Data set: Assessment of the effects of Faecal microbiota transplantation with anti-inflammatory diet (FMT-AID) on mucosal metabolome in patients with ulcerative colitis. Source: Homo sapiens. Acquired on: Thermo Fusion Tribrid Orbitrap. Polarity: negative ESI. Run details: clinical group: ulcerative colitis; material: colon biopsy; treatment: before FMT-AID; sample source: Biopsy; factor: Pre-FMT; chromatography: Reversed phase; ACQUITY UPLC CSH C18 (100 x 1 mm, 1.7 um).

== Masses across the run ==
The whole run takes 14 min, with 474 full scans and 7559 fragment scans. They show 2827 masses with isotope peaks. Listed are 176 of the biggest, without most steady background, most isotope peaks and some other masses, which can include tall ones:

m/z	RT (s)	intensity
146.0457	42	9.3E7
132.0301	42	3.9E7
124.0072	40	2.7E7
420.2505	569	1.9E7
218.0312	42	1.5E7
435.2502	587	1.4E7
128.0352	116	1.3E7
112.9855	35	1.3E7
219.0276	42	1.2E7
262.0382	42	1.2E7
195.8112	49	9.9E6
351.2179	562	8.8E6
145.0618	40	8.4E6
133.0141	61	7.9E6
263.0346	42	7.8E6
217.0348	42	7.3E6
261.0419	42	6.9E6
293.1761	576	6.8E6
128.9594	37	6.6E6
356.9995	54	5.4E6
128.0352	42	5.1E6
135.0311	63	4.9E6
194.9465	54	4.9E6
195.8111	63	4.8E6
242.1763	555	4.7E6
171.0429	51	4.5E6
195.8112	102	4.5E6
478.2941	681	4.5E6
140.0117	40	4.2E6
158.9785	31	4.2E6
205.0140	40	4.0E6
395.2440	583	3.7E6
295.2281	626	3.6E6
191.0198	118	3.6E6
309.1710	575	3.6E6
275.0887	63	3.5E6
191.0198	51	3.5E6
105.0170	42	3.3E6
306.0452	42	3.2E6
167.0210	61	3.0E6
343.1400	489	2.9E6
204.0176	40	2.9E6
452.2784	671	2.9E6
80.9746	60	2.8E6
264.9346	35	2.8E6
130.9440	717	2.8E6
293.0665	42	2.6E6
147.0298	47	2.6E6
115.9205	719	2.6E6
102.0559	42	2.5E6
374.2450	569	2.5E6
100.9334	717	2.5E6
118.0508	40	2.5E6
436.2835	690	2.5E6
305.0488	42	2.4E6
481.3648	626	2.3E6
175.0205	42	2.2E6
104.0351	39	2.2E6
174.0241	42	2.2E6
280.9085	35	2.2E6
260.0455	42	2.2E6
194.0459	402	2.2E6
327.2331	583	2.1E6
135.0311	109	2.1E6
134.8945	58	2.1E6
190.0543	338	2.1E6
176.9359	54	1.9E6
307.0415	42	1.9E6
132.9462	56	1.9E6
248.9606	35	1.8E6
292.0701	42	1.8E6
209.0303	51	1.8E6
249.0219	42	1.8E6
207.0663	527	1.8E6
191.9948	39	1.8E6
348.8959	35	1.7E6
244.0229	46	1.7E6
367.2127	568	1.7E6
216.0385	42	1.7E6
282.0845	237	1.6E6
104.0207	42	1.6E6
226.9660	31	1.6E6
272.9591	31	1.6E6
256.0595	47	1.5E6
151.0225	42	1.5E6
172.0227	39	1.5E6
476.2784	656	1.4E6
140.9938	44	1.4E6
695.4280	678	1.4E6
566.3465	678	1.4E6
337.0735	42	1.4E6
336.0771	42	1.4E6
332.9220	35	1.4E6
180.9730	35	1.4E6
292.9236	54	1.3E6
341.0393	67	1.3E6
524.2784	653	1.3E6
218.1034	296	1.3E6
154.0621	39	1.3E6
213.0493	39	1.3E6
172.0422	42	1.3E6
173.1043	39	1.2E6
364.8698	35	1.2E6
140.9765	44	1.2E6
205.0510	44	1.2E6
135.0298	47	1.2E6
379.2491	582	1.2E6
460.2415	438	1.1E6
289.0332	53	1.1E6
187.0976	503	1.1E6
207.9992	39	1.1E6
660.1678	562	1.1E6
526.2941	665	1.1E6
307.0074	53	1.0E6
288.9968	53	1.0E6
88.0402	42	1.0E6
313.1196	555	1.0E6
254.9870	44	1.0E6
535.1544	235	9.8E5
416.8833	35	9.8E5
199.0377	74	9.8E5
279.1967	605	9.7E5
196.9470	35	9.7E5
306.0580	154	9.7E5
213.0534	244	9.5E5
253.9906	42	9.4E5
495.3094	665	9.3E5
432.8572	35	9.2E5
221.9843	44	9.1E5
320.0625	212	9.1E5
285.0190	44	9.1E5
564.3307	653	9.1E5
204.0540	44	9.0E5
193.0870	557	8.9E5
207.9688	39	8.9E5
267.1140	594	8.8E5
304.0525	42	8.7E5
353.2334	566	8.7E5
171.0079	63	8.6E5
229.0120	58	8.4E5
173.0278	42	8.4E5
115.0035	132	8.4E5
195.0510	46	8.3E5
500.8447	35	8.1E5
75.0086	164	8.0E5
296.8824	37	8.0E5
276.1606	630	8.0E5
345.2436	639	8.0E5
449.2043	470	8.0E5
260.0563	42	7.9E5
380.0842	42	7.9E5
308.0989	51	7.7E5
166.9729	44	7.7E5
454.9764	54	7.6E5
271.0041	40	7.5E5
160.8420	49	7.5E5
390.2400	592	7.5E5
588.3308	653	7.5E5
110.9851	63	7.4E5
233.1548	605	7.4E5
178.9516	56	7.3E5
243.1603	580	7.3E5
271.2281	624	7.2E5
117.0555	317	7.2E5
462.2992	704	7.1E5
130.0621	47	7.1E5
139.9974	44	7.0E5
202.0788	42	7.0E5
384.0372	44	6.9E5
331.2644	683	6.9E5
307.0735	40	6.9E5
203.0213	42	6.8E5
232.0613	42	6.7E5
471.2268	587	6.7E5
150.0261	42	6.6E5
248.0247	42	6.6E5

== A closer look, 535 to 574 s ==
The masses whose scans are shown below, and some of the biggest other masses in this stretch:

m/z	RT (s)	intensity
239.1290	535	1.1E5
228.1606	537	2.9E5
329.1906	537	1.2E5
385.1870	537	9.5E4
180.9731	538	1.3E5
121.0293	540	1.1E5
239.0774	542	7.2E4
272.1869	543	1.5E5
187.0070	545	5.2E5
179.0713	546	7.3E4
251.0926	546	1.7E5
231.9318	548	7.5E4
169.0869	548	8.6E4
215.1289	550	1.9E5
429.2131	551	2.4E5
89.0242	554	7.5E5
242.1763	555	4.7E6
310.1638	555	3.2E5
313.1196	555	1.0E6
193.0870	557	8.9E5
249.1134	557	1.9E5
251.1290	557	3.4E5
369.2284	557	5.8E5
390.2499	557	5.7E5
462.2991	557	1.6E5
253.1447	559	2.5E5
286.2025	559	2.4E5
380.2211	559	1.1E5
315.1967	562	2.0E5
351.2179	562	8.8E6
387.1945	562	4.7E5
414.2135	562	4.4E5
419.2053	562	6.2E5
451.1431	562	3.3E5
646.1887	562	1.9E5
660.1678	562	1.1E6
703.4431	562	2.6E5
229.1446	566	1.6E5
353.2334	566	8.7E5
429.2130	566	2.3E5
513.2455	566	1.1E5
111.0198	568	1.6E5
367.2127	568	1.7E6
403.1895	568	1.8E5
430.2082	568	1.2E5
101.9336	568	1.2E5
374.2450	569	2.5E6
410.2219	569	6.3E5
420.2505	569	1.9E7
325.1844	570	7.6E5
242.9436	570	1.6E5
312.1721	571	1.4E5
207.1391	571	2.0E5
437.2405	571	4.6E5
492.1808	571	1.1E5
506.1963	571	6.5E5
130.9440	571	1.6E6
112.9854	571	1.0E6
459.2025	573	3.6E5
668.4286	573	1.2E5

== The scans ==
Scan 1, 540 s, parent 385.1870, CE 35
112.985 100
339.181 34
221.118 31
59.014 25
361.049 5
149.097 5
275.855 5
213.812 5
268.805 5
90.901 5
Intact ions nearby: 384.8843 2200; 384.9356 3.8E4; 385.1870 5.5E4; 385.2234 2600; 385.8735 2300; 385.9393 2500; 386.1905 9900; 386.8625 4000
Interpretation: Neutral losses: CH2O2 to 339.181.

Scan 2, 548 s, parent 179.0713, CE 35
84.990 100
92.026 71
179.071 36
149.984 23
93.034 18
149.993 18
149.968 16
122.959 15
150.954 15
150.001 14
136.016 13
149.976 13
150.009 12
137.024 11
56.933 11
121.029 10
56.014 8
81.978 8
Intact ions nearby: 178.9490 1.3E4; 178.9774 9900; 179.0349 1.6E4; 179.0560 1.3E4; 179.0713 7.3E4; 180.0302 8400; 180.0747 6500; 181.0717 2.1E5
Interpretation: C10H11O3-; most likely C10H12O3 as [M-H]-. No structure assigned. Some main peaks are unassigned, so the spectrum may be mixed.

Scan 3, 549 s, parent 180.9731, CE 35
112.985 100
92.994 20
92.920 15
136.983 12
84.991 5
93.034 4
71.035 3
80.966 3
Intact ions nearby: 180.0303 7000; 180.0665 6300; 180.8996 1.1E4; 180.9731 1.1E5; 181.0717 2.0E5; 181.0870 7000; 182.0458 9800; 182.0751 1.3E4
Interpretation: [M-H+HCOONa]- of C2HF3O2, probably Trifluoroacetic acid, O=C(O)C(F)(F)F. Another ion of the same compound would help confirm this. Confidence 0.74. The spectrum may be mixed.
Peak assignments: m/z 136.983 C2HF3NaO2- (loss of CO2) | m/z 112.985 C2F3O2- (loss of CHNaO2) | m/z 84.991 CF3O- (loss of C2HNaO3)

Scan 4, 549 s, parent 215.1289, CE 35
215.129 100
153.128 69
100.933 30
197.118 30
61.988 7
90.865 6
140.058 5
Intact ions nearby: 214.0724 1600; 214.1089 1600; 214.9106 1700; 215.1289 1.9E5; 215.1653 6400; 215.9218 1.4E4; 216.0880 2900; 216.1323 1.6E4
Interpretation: C11H19O4-; most likely C11H20O4 as [M-H]-. No structure assigned. Confidence 0.99. Class: Fatty Acyls.
Peak assignments: m/z 215.129 C11H19O4- (precursor) | m/z 197.118 C11H17O3- (loss of H2O) | m/z 153.128 C10H17O- (loss of CH2O3)

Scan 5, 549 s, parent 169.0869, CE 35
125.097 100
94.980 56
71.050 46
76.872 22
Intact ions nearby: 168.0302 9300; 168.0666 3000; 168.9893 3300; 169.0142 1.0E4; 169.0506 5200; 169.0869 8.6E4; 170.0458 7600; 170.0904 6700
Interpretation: C9H13O3-; most likely C9H14O3 as [M-H]-. No structure assigned. Confidence 0.81.
Peak assignments: m/z 125.097 C8H13O- (loss of CO2) | m/z 71.050 C4H7O- (loss of C5H6O2)

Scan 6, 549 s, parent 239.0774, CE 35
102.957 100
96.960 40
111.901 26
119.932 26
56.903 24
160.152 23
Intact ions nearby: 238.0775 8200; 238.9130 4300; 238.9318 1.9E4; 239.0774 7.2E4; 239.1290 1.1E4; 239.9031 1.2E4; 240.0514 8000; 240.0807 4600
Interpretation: Ion formula C8H15O8-; adduct and structure open. A better scan would help confirm this. Some main peaks are unassigned, so the spectrum may be mixed.

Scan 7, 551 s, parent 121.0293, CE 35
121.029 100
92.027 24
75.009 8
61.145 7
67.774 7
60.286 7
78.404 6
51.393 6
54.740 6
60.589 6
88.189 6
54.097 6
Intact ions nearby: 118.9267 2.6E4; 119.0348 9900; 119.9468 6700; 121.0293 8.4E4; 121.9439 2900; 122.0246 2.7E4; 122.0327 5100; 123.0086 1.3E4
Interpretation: [M-H]- of C7H6O2; a weak lead is 4-hydroxybenzaldehyde, O=Cc1ccc(O)cc1 or something close to it.

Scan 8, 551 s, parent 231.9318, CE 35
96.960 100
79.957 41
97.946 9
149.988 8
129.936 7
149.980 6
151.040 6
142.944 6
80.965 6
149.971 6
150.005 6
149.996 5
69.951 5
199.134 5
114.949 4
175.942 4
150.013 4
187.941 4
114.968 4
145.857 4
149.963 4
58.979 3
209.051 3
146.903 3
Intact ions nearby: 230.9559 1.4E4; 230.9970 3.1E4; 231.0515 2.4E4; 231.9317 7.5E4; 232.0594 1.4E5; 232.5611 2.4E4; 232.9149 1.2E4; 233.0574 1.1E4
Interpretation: Likely inorganic or metal-containing ion. Confidence 0.80. The spectrum may be mixed.

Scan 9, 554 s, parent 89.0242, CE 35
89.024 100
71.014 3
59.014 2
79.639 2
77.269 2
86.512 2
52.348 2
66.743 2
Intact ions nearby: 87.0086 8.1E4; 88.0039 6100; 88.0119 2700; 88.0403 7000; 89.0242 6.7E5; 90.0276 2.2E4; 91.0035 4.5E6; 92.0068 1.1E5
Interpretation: [M-H]- of C3H6O3; a weak lead is Glyceraldehyde, O=CC(O)CO or something close to it.

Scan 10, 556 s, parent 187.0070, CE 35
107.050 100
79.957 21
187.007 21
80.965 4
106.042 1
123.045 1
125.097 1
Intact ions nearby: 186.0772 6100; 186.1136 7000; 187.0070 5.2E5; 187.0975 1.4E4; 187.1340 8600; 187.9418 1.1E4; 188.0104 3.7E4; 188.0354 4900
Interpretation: Ion formula C7H7O4S-; adduct and structure open. Confidence 1.00.
Peak assignments: m/z 187.007 C7H7O4S- (precursor) | m/z 107.050 C7H7O- (loss of SO3)

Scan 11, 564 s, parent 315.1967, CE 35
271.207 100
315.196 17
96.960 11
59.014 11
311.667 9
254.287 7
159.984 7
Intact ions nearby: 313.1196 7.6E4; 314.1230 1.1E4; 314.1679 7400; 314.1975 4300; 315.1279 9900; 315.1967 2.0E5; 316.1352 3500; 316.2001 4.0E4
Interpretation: C20H27O3-; most likely C20H28O3 as [M-H]-. No structure assigned. Confidence 0.98.
Peak assignments: m/z 315.196 C20H27O3- (precursor) | m/z 271.207 C19H27O- (loss of CO2) | m/z 59.014 C2H3O2-
Ranked candidates for C20H28O3 [M-H]-: CCCCC=CC=CC1=C(C=CCCCCC(=O)O)CCC1=O, p=0.15 | CCCCCCC=CC1C=CC(=O)C1=CC=CCCCC(=O)O, p=0.10 | none of these, p=0.75

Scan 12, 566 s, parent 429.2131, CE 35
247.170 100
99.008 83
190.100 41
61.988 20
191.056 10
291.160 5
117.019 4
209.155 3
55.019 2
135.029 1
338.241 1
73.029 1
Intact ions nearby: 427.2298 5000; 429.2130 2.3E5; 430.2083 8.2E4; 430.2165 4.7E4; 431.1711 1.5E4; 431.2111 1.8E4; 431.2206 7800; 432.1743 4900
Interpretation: Tentative composition C21H33O9-. Confidence 0.83.
Peak assignments: m/z 291.160 C17H23O4- | m/z 247.170 C16H23O2- | m/z 191.056 C7H11O6- | m/z 190.100 C12H14O2-• | m/z 99.008 C4H3O3-

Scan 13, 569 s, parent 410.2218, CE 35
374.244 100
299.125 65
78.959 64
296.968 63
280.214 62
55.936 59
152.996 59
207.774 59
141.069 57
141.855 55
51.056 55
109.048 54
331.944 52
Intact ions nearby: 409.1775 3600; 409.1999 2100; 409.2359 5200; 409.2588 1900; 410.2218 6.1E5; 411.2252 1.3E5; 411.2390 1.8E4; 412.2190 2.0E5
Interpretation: Tentative composition C21H33ClN3O3-. Another ion of the same compound would help confirm this. Some main peaks are unassigned, so the spectrum may be mixed.

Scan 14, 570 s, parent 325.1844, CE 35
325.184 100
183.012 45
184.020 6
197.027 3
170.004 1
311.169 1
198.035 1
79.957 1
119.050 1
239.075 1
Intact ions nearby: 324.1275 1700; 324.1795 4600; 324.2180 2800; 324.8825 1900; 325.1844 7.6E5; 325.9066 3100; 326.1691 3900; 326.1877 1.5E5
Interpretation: [M-H]- of C18H30O3S; a weak lead is 4-dodecan-6-ylbenzenesulfonic acid, CCCCCCC(CCCCC)c1ccc(S(=O)(=O)O)cc1 or something close to it. Confidence 0.52. Class: Benzene and substituted derivatives.
Peak assignments: m/z 325.184 C18H29O3S- (precursor) | m/z 197.027 C9H9O3S- | m/z 184.020 C8H8O3S-• | m/z 183.012 C8H7O3S-

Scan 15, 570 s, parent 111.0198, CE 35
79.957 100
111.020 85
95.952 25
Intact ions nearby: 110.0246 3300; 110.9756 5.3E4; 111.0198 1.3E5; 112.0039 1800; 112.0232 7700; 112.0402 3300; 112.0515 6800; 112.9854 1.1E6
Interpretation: Tentative composition C4H3N2O2-. A better scan would help confirm this.

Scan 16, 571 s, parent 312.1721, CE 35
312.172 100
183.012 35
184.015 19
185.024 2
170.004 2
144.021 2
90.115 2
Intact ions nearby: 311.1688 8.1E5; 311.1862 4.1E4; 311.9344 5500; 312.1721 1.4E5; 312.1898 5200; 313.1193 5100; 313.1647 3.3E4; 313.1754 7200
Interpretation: C17H27O3S-; most likely C17H28O3S as [M-H]-. No structure assigned. Confidence 0.93. Class: Benzene and substituted derivatives. The selected precursor is its M+1 isotope peak.

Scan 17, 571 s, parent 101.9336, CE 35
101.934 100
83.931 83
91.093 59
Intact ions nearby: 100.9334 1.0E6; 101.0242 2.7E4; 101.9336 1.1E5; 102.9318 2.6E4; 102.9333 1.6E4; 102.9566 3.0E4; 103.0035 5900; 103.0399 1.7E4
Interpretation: Likely inorganic or metal-containing ion. A better scan would help confirm this. Confidence 0.78.

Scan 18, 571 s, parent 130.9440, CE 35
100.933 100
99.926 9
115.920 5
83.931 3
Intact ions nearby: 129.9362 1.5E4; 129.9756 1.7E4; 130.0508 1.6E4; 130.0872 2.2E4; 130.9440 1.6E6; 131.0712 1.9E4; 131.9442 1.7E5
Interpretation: Likely inorganic or metal-containing ion. Confidence 0.80.

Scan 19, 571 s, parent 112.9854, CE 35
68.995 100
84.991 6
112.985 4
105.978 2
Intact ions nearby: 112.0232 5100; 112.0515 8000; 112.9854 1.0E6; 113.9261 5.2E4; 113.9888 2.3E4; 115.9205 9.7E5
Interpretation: Tentative composition C2F3O2-. Confidence 0.51.
Peak assignments: m/z 112.985 C2F3O2- (precursor) | m/z 84.991 CF3O- (loss of CO) | m/z 68.995 CF3- (loss of CO2)
Ranked candidates for C2HF3O2 [M-H]-: Trifluoroacetic acid, O=C(O)C(F)(F)F, p=0.41 | none of these, p=0.59

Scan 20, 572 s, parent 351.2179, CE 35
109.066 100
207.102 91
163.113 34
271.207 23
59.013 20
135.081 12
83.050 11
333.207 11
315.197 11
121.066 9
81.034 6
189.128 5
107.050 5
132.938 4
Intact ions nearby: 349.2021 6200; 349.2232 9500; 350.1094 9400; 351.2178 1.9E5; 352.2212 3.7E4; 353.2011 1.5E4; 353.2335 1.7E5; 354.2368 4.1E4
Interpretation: Likely Prostaglandin E2, CCCCCC(O)C=CC1C(O)CC(=O)C1CC=CCCCC(=O)O or a close isomer (C20H32O5, [M-H]-). Confidence 0.87. Class: Fatty Acyls.
Peak assignments: m/z 333.207 C20H29O4- (loss of H2O) | m/z 315.197 C20H27O3- (loss of 2 H2O) | m/z 271.207 C19H27O- (loss of CH4O4) | m/z 207.102 C12H15O3- | m/z 189.128 C13H17O- | m/z 163.113 C11H15O- | m/z 135.081 C9H11O- | m/z 121.066 C8H9O- | m/z 109.066 C7H9O- | m/z 107.050 C7H7O- | m/z 83.050 C5H7O- | m/z 81.034 C5H5O- | m/z 59.013 C2H3O2-
Ranked candidates for C20H32O5 [M-H]-: Prostaglandin E2, CCCCCC(O)C=CC1C(O)CC(=O)C1CC=CCCCC(=O)O, p=0.26 | CCCCCC(O)C=CC1C(O)CC2OC(=CCCC(=O)O)CCC21, p=0.13 | CCCCCCC(O)C=CC1C(=O)CC(O)C1C=CCCCC(=O)O, p=0.05 | CCCCCC(O)C=CC1C(O)C2OC2C1CC=CCCCC(=O)O, p=0.04 | none of these, p=0.52

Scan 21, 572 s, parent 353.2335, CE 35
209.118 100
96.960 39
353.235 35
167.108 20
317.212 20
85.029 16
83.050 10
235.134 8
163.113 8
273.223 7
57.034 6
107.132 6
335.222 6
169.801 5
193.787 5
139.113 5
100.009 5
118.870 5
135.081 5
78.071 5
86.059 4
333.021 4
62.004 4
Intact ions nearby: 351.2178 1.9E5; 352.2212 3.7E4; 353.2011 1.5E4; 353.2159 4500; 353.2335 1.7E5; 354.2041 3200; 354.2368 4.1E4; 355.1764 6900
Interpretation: A weak lead: FA 20:3;O3, C20H34O5, [M-H]-. Confidence 0.51.
Peak assignments: m/z 353.235 C20H33O5- (precursor) | m/z 335.222 C20H31O4- (loss of H2O) | m/z 317.212 C20H29O3- (loss of 2 H2O) | m/z 273.223 C19H29O- (loss of CH4O4) | m/z 235.134 C14H19O3- | m/z 209.118 C12H17O3- | m/z 167.108 C10H15O2- | m/z 163.113 C11H15O- | m/z 139.113 C9H15O- | m/z 135.081 C9H11O- | m/z 85.029 C4H5O2- | m/z 83.050 C5H7O- | m/z 57.034 C3H5O-

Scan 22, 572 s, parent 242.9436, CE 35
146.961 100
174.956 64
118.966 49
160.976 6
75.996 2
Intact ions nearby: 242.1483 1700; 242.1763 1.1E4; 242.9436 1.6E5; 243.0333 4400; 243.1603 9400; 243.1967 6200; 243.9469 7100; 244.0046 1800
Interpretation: Likely inorganic or metal-containing ion. A better scan would help confirm this. Confidence 0.78.

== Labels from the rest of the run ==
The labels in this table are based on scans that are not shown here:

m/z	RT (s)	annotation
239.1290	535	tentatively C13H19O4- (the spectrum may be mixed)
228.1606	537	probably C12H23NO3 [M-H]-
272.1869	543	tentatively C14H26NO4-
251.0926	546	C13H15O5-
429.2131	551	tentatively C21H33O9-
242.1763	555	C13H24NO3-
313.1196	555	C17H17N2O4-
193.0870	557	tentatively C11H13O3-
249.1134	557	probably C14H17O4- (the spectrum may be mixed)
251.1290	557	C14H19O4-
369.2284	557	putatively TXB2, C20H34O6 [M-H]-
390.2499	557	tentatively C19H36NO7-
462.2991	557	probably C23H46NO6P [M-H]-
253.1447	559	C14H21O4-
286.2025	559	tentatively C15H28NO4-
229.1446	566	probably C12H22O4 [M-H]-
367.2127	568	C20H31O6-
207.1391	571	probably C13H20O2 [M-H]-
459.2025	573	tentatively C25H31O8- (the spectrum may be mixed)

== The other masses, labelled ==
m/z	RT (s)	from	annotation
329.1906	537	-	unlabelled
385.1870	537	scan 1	unlabelled
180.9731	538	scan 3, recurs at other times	likely Trifluoroacetic acid, C2HF3O2 [M-H+HCOONa]- (the spectrum may be mixed), usually a lab contaminant (perhaps background, or a peak's tail)
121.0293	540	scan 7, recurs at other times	tentatively 4-hydroxybenzaldehyde or an isomer, C7H6O2 [M-H]- (perhaps background, or a peak's tail)
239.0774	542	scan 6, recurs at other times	probably C8H15O8- (the spectrum may be mixed) (perhaps background, or a peak's tail)
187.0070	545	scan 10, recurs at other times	C7H7O4S- (perhaps background, or a peak's tail)
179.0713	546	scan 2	probably C10H12O3 [M-H]- (the spectrum may be mixed)
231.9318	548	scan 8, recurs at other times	probably an inorganic or metal-containing ion (perhaps background, or a peak's tail)
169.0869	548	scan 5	probably C9H14O3 [M-H]-
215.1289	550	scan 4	probably C11H20O4 [M-H]-
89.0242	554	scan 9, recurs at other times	tentatively Glyceraldehyde or an isomer, C3H6O3 [M-H]- (perhaps background, or a peak's tail)
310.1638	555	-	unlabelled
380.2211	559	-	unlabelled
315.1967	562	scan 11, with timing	C20H27O3-, probably an in-source fragment of the molecule that gives 351.2179 (likely Prostaglandin E2 or an isomer)
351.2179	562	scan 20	likely Prostaglandin E2 or an isomer, C20H32O5 [M-H]-
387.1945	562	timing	probably [M+Cl]- of the molecule that gives 351.2179 (likely Prostaglandin E2 or an isomer)
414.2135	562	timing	probably [M+NO3]- of the molecule that gives 351.2179 (likely Prostaglandin E2 or an isomer)
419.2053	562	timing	probably [M-H+HCOONa]- of the molecule that gives 351.2179 (likely Prostaglandin E2 or an isomer)
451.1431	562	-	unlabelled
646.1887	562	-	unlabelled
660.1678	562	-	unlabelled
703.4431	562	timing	probably [2M-H]- of the molecule that gives 351.2179 (likely Prostaglandin E2 or an isomer)
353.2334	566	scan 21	tentatively FA 20:3;O3, C20H34O5 [M-H]-
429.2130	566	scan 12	tentatively C21H33O9-
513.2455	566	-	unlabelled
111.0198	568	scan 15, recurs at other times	tentatively C4H3N2O2- (perhaps background, or a peak's tail)
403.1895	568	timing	probably [M+Cl]- of the molecule that gives 367.2127 (C20H32O6)
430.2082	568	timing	probably [M+NO3]- of the molecule that gives 367.2127 (C20H32O6)
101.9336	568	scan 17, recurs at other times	probably an inorganic or metal-containing ion (perhaps background, or a peak's tail)
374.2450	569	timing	probably [M-H]- of the molecule that gives 410.2219 (tentatively C21H33N3O3)
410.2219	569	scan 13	tentatively C21H33ClN3O3- (the spectrum may be mixed), which with 374.2450, 420.2505 and 437.2405 fits [M+Cl]- of C21H33N3O3
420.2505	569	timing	probably [M+HCOO]- of the molecule that gives 410.2219 (tentatively C21H33N3O3)
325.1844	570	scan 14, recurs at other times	tentatively 4-dodecan-6-ylbenzenesulfonic acid or an isomer, C18H30O3S [M-H]-, usually a lab contaminant (perhaps background, or a peak's tail)
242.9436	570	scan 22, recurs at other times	probably an inorganic or metal-containing ion (perhaps background, or a peak's tail)
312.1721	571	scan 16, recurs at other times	perhaps an isotope peak of C17H27O3S- (perhaps background, or a peak's tail)
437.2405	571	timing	probably [M+NO3]- of the molecule that gives 410.2219 (tentatively C21H33N3O3)
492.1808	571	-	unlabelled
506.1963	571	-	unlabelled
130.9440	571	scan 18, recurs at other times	probably an inorganic or metal-containing ion (perhaps background, or a peak's tail)
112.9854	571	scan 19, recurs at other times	tentatively C2F3O2- (perhaps background, or a peak's tail)
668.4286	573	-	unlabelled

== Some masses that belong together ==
- At 562 s, 6 masses probably come from one molecule, likely Prostaglandin E2 or an isomer (C20H32O5): 351.2179 [M-H]-, 387.1945 [M+Cl]-, 414.2135 [M+NO3]-, 419.2053 [M-H+HCOONa]-, 703.4431 [2M-H]- and 315.1967 fragment.
- At 568 s, 3 masses probably come from one molecule, C20H32O6: 367.2127 [M-H]-, 403.1895 [M+Cl]- and 430.2082 [M+NO3]-.
- At 569 s, 4 masses probably come from one molecule, C21H33N3O3: 410.2219 [M+Cl]-, 374.2450 [M-H]-, 420.2505 [M+HCOO]- and 437.2405 [M+NO3]-.